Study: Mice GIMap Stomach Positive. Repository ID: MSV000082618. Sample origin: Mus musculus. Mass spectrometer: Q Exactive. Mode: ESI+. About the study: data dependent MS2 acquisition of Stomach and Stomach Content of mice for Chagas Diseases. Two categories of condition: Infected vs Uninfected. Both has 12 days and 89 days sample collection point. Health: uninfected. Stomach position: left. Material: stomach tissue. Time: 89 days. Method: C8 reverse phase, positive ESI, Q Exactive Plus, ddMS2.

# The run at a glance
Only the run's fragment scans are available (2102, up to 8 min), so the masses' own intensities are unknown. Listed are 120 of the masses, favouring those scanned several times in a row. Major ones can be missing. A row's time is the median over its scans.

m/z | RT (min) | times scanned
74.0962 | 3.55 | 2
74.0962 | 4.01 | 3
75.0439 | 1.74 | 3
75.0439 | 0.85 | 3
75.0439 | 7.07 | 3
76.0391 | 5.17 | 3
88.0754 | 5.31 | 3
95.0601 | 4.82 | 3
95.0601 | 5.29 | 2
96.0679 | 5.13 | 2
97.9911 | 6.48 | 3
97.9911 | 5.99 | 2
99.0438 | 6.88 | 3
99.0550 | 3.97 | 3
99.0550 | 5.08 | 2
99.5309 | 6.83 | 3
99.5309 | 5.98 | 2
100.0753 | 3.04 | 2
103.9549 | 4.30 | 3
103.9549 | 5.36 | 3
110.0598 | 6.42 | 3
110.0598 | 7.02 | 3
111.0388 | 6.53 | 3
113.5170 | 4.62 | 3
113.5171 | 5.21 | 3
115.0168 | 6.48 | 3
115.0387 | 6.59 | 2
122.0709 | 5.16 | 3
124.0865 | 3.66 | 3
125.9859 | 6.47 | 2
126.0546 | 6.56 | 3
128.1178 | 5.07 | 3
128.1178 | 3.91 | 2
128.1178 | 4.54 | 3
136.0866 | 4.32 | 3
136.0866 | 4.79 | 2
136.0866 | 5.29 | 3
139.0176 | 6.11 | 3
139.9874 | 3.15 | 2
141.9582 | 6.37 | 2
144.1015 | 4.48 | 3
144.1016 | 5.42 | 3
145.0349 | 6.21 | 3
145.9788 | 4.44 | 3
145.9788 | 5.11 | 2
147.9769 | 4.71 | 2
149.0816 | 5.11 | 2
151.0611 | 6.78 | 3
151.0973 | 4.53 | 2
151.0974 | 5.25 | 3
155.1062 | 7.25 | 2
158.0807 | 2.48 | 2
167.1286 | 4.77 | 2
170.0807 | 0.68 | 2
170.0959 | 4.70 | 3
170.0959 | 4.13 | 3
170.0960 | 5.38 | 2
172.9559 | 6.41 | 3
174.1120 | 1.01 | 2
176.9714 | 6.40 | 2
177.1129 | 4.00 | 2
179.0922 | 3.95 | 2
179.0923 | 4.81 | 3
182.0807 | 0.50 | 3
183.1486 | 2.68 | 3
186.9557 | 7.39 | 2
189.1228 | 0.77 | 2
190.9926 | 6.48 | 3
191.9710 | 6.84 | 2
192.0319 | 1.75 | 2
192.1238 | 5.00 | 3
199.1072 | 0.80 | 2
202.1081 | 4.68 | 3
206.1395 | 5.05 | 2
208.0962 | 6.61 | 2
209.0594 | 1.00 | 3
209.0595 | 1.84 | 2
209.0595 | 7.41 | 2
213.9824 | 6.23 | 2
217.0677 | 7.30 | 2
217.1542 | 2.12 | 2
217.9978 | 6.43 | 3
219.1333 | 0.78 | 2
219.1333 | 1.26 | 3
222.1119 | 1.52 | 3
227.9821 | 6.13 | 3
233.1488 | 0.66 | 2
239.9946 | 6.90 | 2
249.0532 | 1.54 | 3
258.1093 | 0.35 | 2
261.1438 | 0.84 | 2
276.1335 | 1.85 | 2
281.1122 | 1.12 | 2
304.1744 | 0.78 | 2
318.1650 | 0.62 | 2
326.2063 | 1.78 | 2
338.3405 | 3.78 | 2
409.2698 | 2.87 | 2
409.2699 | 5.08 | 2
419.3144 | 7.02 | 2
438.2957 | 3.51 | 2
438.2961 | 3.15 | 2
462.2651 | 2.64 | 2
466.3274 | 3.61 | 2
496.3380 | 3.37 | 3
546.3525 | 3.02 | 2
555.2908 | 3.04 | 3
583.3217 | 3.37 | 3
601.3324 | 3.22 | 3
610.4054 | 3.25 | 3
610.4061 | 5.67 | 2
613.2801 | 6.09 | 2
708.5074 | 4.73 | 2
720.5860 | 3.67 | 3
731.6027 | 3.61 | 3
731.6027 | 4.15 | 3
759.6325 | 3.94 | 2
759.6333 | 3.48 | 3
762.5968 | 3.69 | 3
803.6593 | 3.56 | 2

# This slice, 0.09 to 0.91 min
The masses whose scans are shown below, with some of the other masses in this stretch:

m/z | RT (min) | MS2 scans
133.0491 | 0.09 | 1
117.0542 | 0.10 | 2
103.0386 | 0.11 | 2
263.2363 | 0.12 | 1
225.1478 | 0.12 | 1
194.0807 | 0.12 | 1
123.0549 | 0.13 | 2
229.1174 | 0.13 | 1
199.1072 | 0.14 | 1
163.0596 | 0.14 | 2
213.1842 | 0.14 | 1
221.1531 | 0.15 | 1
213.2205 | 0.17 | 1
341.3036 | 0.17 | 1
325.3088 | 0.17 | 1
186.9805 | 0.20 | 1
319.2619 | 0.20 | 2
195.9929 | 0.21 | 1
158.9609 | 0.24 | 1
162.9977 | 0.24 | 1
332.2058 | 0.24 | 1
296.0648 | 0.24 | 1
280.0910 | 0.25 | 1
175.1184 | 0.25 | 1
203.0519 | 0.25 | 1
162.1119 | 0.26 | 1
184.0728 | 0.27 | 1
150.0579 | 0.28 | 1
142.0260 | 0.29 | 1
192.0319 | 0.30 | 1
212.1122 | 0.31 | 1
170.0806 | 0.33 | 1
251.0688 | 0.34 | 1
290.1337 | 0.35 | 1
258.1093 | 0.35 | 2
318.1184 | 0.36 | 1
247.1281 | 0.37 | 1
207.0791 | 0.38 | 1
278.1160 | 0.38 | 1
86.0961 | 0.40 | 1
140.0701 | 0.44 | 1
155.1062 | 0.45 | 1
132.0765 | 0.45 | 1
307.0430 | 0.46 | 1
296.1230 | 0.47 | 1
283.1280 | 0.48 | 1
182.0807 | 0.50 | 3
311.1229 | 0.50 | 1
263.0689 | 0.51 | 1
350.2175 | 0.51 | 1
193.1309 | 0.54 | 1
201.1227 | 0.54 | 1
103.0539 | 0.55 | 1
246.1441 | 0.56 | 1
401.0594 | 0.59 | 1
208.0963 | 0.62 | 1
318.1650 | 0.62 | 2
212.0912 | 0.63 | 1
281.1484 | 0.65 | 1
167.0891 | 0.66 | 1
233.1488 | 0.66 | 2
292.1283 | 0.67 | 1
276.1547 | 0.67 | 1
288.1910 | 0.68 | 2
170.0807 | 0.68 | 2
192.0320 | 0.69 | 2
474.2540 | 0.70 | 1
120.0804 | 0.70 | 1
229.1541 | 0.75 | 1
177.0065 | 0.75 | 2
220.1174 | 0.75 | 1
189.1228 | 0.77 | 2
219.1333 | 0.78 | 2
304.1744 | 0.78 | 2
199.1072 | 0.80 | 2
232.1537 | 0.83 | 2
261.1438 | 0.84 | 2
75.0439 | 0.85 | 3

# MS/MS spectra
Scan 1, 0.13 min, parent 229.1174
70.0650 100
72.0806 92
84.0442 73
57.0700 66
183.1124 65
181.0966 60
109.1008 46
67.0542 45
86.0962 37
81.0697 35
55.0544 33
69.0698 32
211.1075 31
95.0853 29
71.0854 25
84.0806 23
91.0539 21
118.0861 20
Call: C10H17N2O4+; most likely C10H16N2O4 as [M+H]+. No structure assigned. (p = 0.82).
Peaks:
- 211.1075 C10H15N2O3+ (loss of H2O)
- 183.1124 C9H15N2O2+ (loss of CH2O2)
- 181.0966 C9H13N2O2+ (loss of CH4O2)
- 118.0861 C5H12NO2+
- 109.1008 C8H13+
- 95.0853 C7H11+
- 91.0539 C7H7+
- 86.0962 C5H12N+
- 84.0806 C5H10N+
- 84.0442 C4H6NO+
- 81.0697 C6H9+
- 72.0806 C4H10N+
- 71.0854 C5H11+
- 70.0650 C4H8N+
- 69.0698 C5H9+
- 67.0542 C5H7+
- 57.0700 C4H9+
- 55.0544 C4H7+

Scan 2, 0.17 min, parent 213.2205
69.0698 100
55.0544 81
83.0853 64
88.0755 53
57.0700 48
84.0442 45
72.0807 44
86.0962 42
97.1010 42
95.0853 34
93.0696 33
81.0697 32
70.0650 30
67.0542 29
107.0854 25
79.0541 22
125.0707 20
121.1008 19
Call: Small ions: 97.1010 C7H13+, 83.0853 C6H11+, 69.0698 C5H9+, 57.0700 C4H9+, 55.0544 C4H7+. No formula scored well. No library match.

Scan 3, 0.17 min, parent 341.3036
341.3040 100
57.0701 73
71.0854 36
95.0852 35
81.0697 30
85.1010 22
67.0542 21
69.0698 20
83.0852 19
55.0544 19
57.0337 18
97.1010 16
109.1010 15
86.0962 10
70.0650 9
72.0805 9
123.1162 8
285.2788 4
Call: Small ions: 123.1162 C9H15+, 109.1010 C8H13+, 97.1010 C7H13+, 95.0852 C7H11+, 86.0962 C5H12N+, 85.1010 C6H13+, 83.0852 C6H11+, 81.0697 C6H9+, 72.0805 C4H10N+, 71.0854 C5H11+, 70.0650 C4H8N+, 69.0698 C5H9+, 67.0542 C5H7+, 57.0701 C4H9+, 57.0337 C3H5O+, 55.0544 C4H7+. No formula scored well. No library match.

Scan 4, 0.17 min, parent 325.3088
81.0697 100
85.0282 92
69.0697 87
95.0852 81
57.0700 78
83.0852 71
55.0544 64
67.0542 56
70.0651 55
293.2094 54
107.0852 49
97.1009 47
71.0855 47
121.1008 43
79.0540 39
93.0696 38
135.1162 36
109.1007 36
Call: Small ions: 121.1008 C9H13+, 109.1007 C8H13+, 107.0852 C8H11+, 97.1009 C7H13+, 95.0852 C7H11+, 93.0696 C7H9+, 85.0282 C4H5O2+, 83.0852 C6H11+, 81.0697 C6H9+, 79.0540 C6H7+, 71.0855 C5H11+, 70.0651 C4H8N+, 69.0697 C5H9+, 67.0542 C5H7+, 57.0700 C4H9+, 55.0544 C4H7+. Possible markers: 70.0651 (proline immonium). No formula scored well. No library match.

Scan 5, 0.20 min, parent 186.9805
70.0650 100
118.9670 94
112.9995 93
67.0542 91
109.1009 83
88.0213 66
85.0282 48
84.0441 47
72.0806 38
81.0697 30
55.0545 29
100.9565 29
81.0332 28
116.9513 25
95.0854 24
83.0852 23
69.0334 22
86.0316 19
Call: No formula scored well. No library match.

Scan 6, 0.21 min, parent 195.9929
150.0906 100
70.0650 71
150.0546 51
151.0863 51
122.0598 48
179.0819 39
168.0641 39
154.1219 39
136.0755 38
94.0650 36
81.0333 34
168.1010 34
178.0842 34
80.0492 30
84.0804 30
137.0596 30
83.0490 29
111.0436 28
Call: No formula scored well. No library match.

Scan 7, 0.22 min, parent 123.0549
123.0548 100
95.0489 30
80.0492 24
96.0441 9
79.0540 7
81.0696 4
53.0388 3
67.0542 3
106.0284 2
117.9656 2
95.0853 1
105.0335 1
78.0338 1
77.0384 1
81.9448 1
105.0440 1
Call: Composition C6H7N2O+; not identified further.

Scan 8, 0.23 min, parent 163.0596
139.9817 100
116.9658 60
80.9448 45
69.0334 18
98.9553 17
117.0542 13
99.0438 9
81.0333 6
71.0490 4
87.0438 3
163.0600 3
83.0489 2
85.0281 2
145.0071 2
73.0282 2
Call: Composition C6H11O5+; not identified further. Much of the strong signal is not assigned to this ion.

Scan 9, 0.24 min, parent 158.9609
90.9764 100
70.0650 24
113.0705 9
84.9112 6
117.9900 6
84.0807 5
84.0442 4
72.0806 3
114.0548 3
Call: Likely inorganic or metal-containing ion. A better scan would help confirm this. (p = 0.78)

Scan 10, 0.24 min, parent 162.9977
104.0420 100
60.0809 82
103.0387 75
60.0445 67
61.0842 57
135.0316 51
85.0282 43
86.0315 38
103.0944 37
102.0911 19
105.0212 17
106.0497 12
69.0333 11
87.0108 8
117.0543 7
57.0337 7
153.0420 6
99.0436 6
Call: Likely inorganic or metal-containing ion. A better scan would help confirm this. (p = 0.78)

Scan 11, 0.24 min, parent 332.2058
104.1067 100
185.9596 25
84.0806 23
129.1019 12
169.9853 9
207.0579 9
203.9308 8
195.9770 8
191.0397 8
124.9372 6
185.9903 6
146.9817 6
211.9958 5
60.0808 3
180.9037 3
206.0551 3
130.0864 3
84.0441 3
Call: Small ions: 129.1019 C6H13N2O+, 104.1067 C5H14NO+, 84.0806 C5H10N+. Possible markers: 104.1067 (choline), 84.0806 (lysine or pipecolate immonium). Tentative formulas, best first: C16H30NO6+ 0.17. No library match.

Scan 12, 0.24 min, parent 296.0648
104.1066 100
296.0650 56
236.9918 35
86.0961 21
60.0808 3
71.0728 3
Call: [M+K]+ of C8H20NO6P, probably Glycero-3-phosphocholine, C[N+](C)(C)CCOP(=O)([O-])OCC(O)CO. (p = 0.87). Class: Glycerophospholipids.
Chance of each structure for C8H20NO6P [M+K]+:
- Glycero-3-phosphocholine, C[N+](C)(C)CCOP(=O)([O-])OCC(O)CO, p=0.87
- something else, p=0.13
Peaks:
- 296.0650 C8H20KNO6P+ (precursor)
- 236.9918 C5H11KO6P+ (*CCOP(=O)([O-])OCC(O)CO)
- 104.1066 C5H14NO+ choline
- 86.0961 C5H12N+

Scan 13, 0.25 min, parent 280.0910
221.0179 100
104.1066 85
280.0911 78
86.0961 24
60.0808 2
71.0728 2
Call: Comes out with scan 12, and the two masses fit one molecule, C8H20NO6P, as [M+K]+ there and [M+Na]+ here. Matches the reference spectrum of Glycero-3-phosphocholine. Formula C8H20NO6P, ion [M+Na]+, structure C[N+](C)(C)CCOP(=O)([O-])OCC(O)CO. Class: Lipids and lipid-like molecules > Glycerophospholipids.
Peaks:
- 280.0911 C8H20NNaO6P+ (precursor)
- 221.0179 C5H11NaO6P+ (*CCOP(=O)([O-])OCC(O)CO)
- 104.1066 C5H14NO+ choline
- 86.0961 C5H12N+
- 60.0808 C3H10N+ protonated trimethylamine

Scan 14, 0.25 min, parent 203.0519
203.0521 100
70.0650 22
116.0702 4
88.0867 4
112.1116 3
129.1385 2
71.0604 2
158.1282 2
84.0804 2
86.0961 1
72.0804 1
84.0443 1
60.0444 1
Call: No formula scored well. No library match.

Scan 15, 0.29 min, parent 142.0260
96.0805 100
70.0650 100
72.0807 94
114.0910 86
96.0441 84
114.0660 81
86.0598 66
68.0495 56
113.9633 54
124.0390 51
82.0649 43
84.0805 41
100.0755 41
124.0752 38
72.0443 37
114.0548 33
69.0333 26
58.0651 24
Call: Likely inorganic or metal-containing ion. A better scan would help confirm this. (p = 0.78)

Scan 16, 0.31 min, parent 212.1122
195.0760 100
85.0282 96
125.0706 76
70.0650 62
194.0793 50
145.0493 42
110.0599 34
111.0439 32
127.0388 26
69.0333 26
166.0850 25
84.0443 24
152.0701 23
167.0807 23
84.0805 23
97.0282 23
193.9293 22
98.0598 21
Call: Small ions: 167.0807 C8H11N2O2+, 125.0706 C6H9N2O+, 110.0599 C6H8NO+, 84.0443 C4H6NO+, 70.0650 C4H8N+, 69.0333 C4H5O+. Possible markers: 84.0443 (glutamate or glutamine fragment), 70.0650 (proline immonium). No formula scored well. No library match.

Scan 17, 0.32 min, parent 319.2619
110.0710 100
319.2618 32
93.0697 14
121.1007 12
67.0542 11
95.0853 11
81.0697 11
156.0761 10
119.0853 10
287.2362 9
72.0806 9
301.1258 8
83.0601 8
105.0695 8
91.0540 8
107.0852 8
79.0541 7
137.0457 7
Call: Composition C21H35O2+; not identified further.

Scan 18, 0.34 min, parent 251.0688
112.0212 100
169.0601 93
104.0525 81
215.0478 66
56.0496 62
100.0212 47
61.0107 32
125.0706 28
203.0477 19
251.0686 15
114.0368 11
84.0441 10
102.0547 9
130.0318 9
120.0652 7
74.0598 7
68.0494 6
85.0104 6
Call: Composition C8H15N2O5S+; not identified further. (p = 0.97). Class: Carboxylic acids and derivatives.
Peaks:
- 251.0686 C8H15N2O5S+ (precursor)
- 215.0478 C8H11N2O3S+ (loss of 2 H2O)
- 203.0477 C7H11N2O3S+ (loss of CH4O2)
- 169.0601 C7H9N2O3+
- 130.0318 C5H8NOS+
- 125.0706 C6H9N2O+
- 120.0652 C4H10NO3+
- 114.0368 C5H8NS+
- 112.0212 C5H6NS+
- 104.0525 C4H10NS+
- 102.0547 C4H8NO2+
- 100.0212 C4H6NS+
- 85.0104 C4H5S+
- 84.0441 C4H6NO+
- 74.0598 C3H8NO+
- 68.0494 C4H6N+
- 61.0107 C2H5S+
- 56.0496 C3H6N+

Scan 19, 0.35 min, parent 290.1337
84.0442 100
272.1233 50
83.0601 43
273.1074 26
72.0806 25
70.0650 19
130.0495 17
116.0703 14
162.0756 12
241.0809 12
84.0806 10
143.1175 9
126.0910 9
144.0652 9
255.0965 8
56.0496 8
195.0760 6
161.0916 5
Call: C11H20N3O6+; most likely C11H19N3O6 as [M+H]+. No structure assigned. (p = 0.99). Class: Carboxylic acids and derivatives.
Peaks:
- 273.1074 C11H17N2O6+ (loss of NH3)
- 272.1233 C11H18N3O5+ (loss of H2O)
- 255.0965 C11H15N2O5+ (loss of H2O + NH3)
- 241.0809 C10H13N2O5+
- 195.0760 C9H11N2O3+
- 162.0756 C6H12NO4+
- 161.0916 C6H13N2O3+
- 144.0652 C6H10NO3+
- 143.1175 C7H15N2O+
- 130.0495 C5H8NO3+
- 126.0910 C7H12NO+
- 116.0703 C5H10NO2+
- 84.0806 C5H10N+
- 84.0442 C4H6NO+
- 83.0601 C4H7N2+
- 72.0806 C4H10N+
- 70.0650 C4H8N+
- 56.0496 C3H6N+

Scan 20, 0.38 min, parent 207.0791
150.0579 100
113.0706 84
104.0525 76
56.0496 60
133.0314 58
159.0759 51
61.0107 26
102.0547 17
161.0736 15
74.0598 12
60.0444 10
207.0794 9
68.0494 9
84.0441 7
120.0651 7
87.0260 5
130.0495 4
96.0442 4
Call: [M+H]+, C7H14N2O3S, CSCCC(NC(=O)CN)C(=O)O, Glycyl-dl-methionine [level 2]. (Carboxylic acids and derivatives).
Peaks:
- 207.0794 C7H15N2O3S+ (precursor)
- 161.0736 C6H13N2OS+ (loss of CH2O2)
- 159.0759 C6H11N2O3+ (loss of CH4S)
- 150.0579 C5H12NO2S+ (*NC(CCSC)C(=O)O)
- 133.0314 C5H9O2S+ (*C(CCSC)C(=O)O)
- 130.0495 C5H8NO3+ (loss of C2H7NS)
- 113.0706 C5H9N2O+ (loss of C2H6O2S)
- 104.0525 C4H10NS+
- 102.0547 C4H8NO2+
- 96.0442 C5H6NO+
- 84.0441 C4H6NO+
- 74.0598 C3H8NO+
- 68.0494 C4H6N+
- 61.0107 C2H5S+
- 60.0444 C2H6NO+
- 56.0496 C3H6N+

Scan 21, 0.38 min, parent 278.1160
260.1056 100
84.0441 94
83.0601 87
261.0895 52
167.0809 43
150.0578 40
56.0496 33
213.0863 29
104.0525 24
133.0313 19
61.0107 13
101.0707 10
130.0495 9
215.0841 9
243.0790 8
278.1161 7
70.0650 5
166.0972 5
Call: C10H20N3O4S+; most likely C10H19N3O4S as [M+H]+. No structure assigned. (p = 1.00). Class: Carboxylic acids and derivatives.
Chance of each structure for C10H19N3O4S [M+H]+:
- Gln-Met, CSCCC(NC(=O)C(N)CCC(N)=O)C(=O)O, p=0.45
- something else, p=0.55
Peaks:
- 278.1161 C10H20N3O4S+ (precursor)
- 261.0895 C10H17N2O4S+ (loss of NH3)
- 260.1056 C10H18N3O3S+ (loss of H2O)
- 243.0790 C10H15N2O3S+ (loss of H2O + NH3)
- 215.0841 C9H15N2O2S+ (loss of CH5NO2)
- 213.0863 C9H13N2O4+
- 167.0809 C8H11N2O2+
- 166.0972 C8H12N3O+
- 150.0578 C5H12NO2S+
- 133.0313 C5H9O2S+
- 130.0495 C5H8NO3+
- 104.0525 C4H10NS+
- 101.0707 C4H9N2O+
- 84.0441 C4H6NO+
- 83.0601 C4H7N2+
- 70.0650 C4H8N+
- 61.0107 C2H5S+
- 56.0496 C3H6N+

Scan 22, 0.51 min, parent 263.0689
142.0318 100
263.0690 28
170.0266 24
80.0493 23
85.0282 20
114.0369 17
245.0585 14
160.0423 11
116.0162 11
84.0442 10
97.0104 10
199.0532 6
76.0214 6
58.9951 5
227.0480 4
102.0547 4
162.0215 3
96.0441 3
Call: Composition C9H15N2O5S+; not identified further. (p = 0.99). Class: Carboxylic acids and derivatives.
Chance of each structure for C9H16N2O6S [M+H-H2O]+:
- O=C(O)CCC(O)NC(CS)C(=O)NCC(=O)O (in silico), p=0.16
- something else, p=0.84
Peaks:
- 263.0690 C9H15N2O5S+ (precursor)
- 245.0585 C9H13N2O4S+ (loss of H2O)
- 227.0480 C9H11N2O3S+ (loss of 2 H2O)
- 199.0532 C8H11N2O2S+ (loss of CH2O2 + H2O)
- 170.0266 C7H8NO2S+ (loss of C2H7NO3)
- 160.0423 C6H10NO2S+
- 142.0318 C6H8NOS+
- 116.0162 C4H6NOS+
- 114.0369 C5H8NS+
- 97.0104 C5H5S+
- 85.0282 C4H5O2+
- 84.0442 C4H6NO+
- 80.0493 C5H6N+
- 76.0214 C2H6NS+
- 58.9951 C2H3S+

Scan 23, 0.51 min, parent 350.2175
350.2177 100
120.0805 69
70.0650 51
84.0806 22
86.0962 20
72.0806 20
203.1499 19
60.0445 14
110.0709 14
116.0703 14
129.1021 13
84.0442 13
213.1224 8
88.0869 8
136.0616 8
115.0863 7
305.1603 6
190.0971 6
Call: C17H28N5O3+; most likely C17H27N5O3 as [M+H]+. No structure assigned. (p = 0.86). Class: Carboxylic acids and derivatives.
Chance of each structure for C17H27N5O3 [M+H]+:
- CN(C)C(=N)NCCCC(NC(=O)C(N)Cc1ccccc1)C(=O)O (in silico), p=0.11
- CN(C)C(=N)NCCCC(N)C(=O)NC(Cc1ccccc1)C(=O)O (in silico), p=0.08
- something else, p=0.81
Peaks:
- 350.2177 C17H28N5O3+ (precursor)
- 305.1603 C15H21N4O3+ (loss of C2H7N)
- 213.1224 C10H17N2O3+
- 203.1499 C8H19N4O2+
- 190.0971 C10H12N3O+
- 136.0616 C5H6N5+
- 129.1021 C6H13N2O+
- 120.0805 C8H10N+
- 116.0703 C5H10NO2+
- 115.0863 C5H11N2O+
- 110.0709 C5H8N3+
- 88.0869 C3H10N3+
- 86.0962 C5H12N+
- 84.0806 C5H10N+
- 84.0442 C4H6NO+
- 72.0806 C4H10N+
- 70.0650 C4H8N+
- 60.0445 C2H6NO+

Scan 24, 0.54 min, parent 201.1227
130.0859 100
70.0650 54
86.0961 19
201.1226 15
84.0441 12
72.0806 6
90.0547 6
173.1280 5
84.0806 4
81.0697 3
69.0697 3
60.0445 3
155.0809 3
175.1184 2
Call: Composition C9H17N2O3+; not identified further. (p = 0.99). Class: Carboxylic acids and derivatives.
Peaks:
- 201.1226 C9H17N2O3+ (precursor)
- 173.1280 C8H17N2O2+ (loss of CO)
- 130.0859 C6H12NO2+ (loss of C3H5NO)
- 90.0547 C3H8NO2+
- 86.0961 C5H12N+
- 84.0806 C5H10N+
- 84.0441 C4H6NO+
- 72.0806 C4H10N+
- 70.0650 C4H8N+

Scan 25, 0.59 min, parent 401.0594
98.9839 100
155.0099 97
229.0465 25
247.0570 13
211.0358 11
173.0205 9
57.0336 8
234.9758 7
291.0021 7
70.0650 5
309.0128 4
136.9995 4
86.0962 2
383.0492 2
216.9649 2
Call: Tentatively bis(glycerophospho)glycerol, O=P(O)(OCC(O)CO)OCC(O)COP(=O)(O)OCC(O)CO (C9H22O13P2, [M+H]+). (p = 0.63). Class: Organic phosphoric acids and derivatives.
Chance of each structure for C9H22O13P2 [M+H]+:
- bis(glycerophospho)glycerol, O=P(O)(OCC(O)CO)OCC(O)COP(=O)(O)OCC(O)CO, p=0.63
- O=P(O)(OCC(O)CO)OP(=O)(OCC(O)CO)OCC(O)CO, p=0.08
- something else, p=0.29
Peaks:
- 309.0128 C6H15O10P2+ (loss of C3H8O3)
- 291.0021 C6H13O9P2+
- 247.0570 C6H16O8P+
- 234.9758 C3H9O8P2+
- 229.0465 C6H14O7P+
- 211.0358 C6H12O6P+
- 173.0205 C3H10O6P+
- 155.0099 C3H8O5P+
- 136.9995 C3H6O4P+
- 98.9839 H4O4P+
- 57.0336 C3H5O+

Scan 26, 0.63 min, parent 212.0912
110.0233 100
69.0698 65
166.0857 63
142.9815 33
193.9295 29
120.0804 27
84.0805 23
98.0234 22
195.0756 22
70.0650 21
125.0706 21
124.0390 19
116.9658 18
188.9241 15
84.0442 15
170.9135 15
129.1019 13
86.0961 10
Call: C10H14NO4+; most likely C10H13NO4 as [M+H]+. No structure assigned. (p = 0.96).
Chance of each structure for C10H13NO4 [M+H]+:
- 6-Maleimidocaproic acid, O=C(O)CCCCCN1C(=O)C=CC1=O, p=0.39
- 2-(2,5-dioxopyrrol-1-yl)-4-methylpentanoic acid, CC(C)CC(C(=O)O)N1C(=O)C=CC1=O, p=0.09
- 2-(2,5-dioxopyrrol-1-yl)-3-methylpentanoic acid, CCC(C)C(C(=O)O)N1C(=O)C=CC1=O, p=0.04
- 2-(2,5-dioxopyrrol-1-yl)hexanoic acid, CCCCC(C(=O)O)N1C(=O)C=CC1=O, p=0.03
- something else, p=0.45
Peaks:
- 166.0857 C9H12NO2+ (loss of CH2O2)
- 124.0390 C6H6NO2+ (loss of C4H8O2)
- 120.0804 C8H10N+ (loss of C2H4O4)
- 110.0233 C5H4NO2+
- 98.0234 C4H4NO2+
- 84.0805 C5H10N+
- 84.0442 C4H6NO+
- 70.0650 C4H8N+
- 69.0698 C5H9+

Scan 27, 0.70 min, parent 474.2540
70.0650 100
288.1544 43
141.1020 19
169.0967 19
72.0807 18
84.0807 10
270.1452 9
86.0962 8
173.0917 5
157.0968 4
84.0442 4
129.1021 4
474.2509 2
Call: Tentative composition C20H36N5O8+. (p = 0.67).
Chance of each structure for C20H35N5O8 [M+H]+:
- CC(NC(=O)C1CCCN1C(=O)C(CO)NC(=O)C(N)C(C)C)C(=O)NC(C(=O)O)C(C)O (in silico), p=0.15
- something else, p=0.85
Peaks:
- 474.2509 C20H36N5O8+ (precursor)
- 288.1544 C12H22N3O5+
- 173.0917 C7H13N2O3+
- 169.0967 C8H13N2O2+
- 157.0968 C7H13N2O2+
- 141.1020 C7H13N2O+
- 86.0962 C5H12N+
- 84.0807 C5H10N+
- 72.0807 C4H10N+
- 70.0650 C4H8N+

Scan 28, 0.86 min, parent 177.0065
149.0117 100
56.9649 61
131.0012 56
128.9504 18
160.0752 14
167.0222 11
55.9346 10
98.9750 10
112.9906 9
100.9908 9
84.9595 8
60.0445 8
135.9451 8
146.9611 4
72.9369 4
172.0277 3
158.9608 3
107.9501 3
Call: Likely inorganic or metal-containing ion. (p = 0.80)

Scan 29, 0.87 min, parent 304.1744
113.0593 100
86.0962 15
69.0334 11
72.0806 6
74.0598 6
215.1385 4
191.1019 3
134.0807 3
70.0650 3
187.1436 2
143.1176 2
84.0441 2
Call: [M+NH4]+ of C14H22O6, probably C=C(C)C(=O)OCCOCCOCCOC(=O)C(=C)C. (p = 0.73). Class: Carboxylic acids and derivatives.
Chance of each structure for C14H22O6 [M+NH4]+:
- C=C(C)C(=O)OCCOCCOCCOC(=O)C(=C)C, p=0.73
- something else, p=0.27
Peaks:
- 113.0593 C6H9O2+ (*CCOC(=O)C(=C)C)
- 69.0334 C4H5O+ (*C(=O)C(=C)C)

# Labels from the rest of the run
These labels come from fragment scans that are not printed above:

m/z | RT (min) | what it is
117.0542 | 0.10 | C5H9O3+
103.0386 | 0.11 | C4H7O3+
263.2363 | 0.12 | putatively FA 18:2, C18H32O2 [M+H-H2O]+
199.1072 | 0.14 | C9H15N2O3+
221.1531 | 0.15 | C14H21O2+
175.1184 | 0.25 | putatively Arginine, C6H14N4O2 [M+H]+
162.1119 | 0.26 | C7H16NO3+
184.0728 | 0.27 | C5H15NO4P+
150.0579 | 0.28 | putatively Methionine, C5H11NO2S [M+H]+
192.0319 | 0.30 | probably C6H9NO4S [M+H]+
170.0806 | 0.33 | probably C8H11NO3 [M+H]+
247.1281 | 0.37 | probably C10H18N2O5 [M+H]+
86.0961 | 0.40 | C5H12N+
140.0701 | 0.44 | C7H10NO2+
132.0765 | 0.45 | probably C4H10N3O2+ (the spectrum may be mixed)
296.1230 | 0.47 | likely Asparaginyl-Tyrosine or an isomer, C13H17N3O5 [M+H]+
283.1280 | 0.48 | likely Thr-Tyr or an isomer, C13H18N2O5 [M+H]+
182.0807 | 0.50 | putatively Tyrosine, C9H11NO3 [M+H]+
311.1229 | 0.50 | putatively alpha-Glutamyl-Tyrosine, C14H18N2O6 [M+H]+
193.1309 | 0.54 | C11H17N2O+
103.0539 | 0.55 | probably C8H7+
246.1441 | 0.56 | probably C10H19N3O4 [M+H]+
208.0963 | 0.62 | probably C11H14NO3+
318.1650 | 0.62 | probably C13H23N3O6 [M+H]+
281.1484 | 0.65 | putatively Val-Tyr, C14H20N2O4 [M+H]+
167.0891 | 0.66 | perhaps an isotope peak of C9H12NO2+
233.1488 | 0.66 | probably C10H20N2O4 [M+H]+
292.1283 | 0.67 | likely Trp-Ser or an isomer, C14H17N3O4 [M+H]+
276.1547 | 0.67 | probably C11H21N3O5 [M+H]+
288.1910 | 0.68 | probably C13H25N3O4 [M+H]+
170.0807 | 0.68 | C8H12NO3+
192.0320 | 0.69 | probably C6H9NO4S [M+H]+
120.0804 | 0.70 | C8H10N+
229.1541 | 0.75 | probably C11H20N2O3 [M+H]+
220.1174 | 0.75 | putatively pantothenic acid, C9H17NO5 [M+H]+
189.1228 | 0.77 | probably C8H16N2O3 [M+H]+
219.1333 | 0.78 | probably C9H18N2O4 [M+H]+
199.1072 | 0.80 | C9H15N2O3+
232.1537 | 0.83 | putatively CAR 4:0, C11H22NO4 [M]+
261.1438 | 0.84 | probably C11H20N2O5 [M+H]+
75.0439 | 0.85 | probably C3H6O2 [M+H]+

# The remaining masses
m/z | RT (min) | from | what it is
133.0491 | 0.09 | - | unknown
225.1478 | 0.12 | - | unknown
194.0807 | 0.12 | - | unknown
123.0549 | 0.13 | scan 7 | probably C6H7N2O+
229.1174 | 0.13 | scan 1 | probably C10H16N2O4 [M+H]+
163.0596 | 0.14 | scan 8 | probably C6H11O5+ (the spectrum may be mixed)
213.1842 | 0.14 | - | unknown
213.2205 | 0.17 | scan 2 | unknown
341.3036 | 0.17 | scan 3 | unknown
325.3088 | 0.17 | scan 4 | unknown
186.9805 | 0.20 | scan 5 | unknown
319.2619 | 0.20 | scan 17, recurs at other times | probably C21H35O2+ (perhaps background, or a peak's tail)
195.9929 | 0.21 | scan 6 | unknown
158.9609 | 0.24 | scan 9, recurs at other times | probably an inorganic or metal-containing ion (perhaps background, or a peak's tail)
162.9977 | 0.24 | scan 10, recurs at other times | probably an inorganic or metal-containing ion (perhaps background, or a peak's tail)
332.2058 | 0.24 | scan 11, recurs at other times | unknown (perhaps background, or a peak's tail)
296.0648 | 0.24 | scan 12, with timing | probably [M+K]+ of the molecule that gives 280.0910 (putatively Glycero-3-phosphocholine)
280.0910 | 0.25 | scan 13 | putatively Glycero-3-phosphocholine, C8H20NO6P [M+Na]+
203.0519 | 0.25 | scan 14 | unknown
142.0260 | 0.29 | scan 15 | probably an inorganic or metal-containing ion
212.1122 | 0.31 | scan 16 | unknown
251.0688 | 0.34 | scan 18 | C8H15N2O5S+
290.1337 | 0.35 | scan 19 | probably C11H19N3O6 [M+H]+
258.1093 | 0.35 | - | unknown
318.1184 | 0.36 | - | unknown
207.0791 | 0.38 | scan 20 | putatively Glycyl-dl-methionine, C7H14N2O3S [M+H]+
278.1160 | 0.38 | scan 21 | probably C10H19N3O4S [M+H]+
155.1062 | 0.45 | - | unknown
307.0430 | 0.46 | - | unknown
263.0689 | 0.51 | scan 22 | C9H15N2O5S+
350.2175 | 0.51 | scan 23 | probably C17H27N5O3 [M+H]+
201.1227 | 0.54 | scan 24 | C9H17N2O3+
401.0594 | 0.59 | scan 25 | tentatively bis(glycerophospho)glycerol, C9H22O13P2 [M+H]+
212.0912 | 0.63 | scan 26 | probably C10H13NO4 [M+H]+
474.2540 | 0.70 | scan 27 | tentatively C20H36N5O8+
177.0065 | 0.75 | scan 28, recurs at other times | probably an inorganic or metal-containing ion (perhaps background, or a peak's tail)
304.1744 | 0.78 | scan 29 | likely C=C(C)C(=O)OCCOCCOCCOC(=O)C(=C)C, C14H22O6 [M+NH4]+, usually a lab contaminant

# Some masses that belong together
- At 0.25 min, 2 masses probably come from one molecule, putatively Glycero-3-phosphocholine (C8H20NO6P): 280.0910 [M+Na]+ and 296.0648 [M+K]+.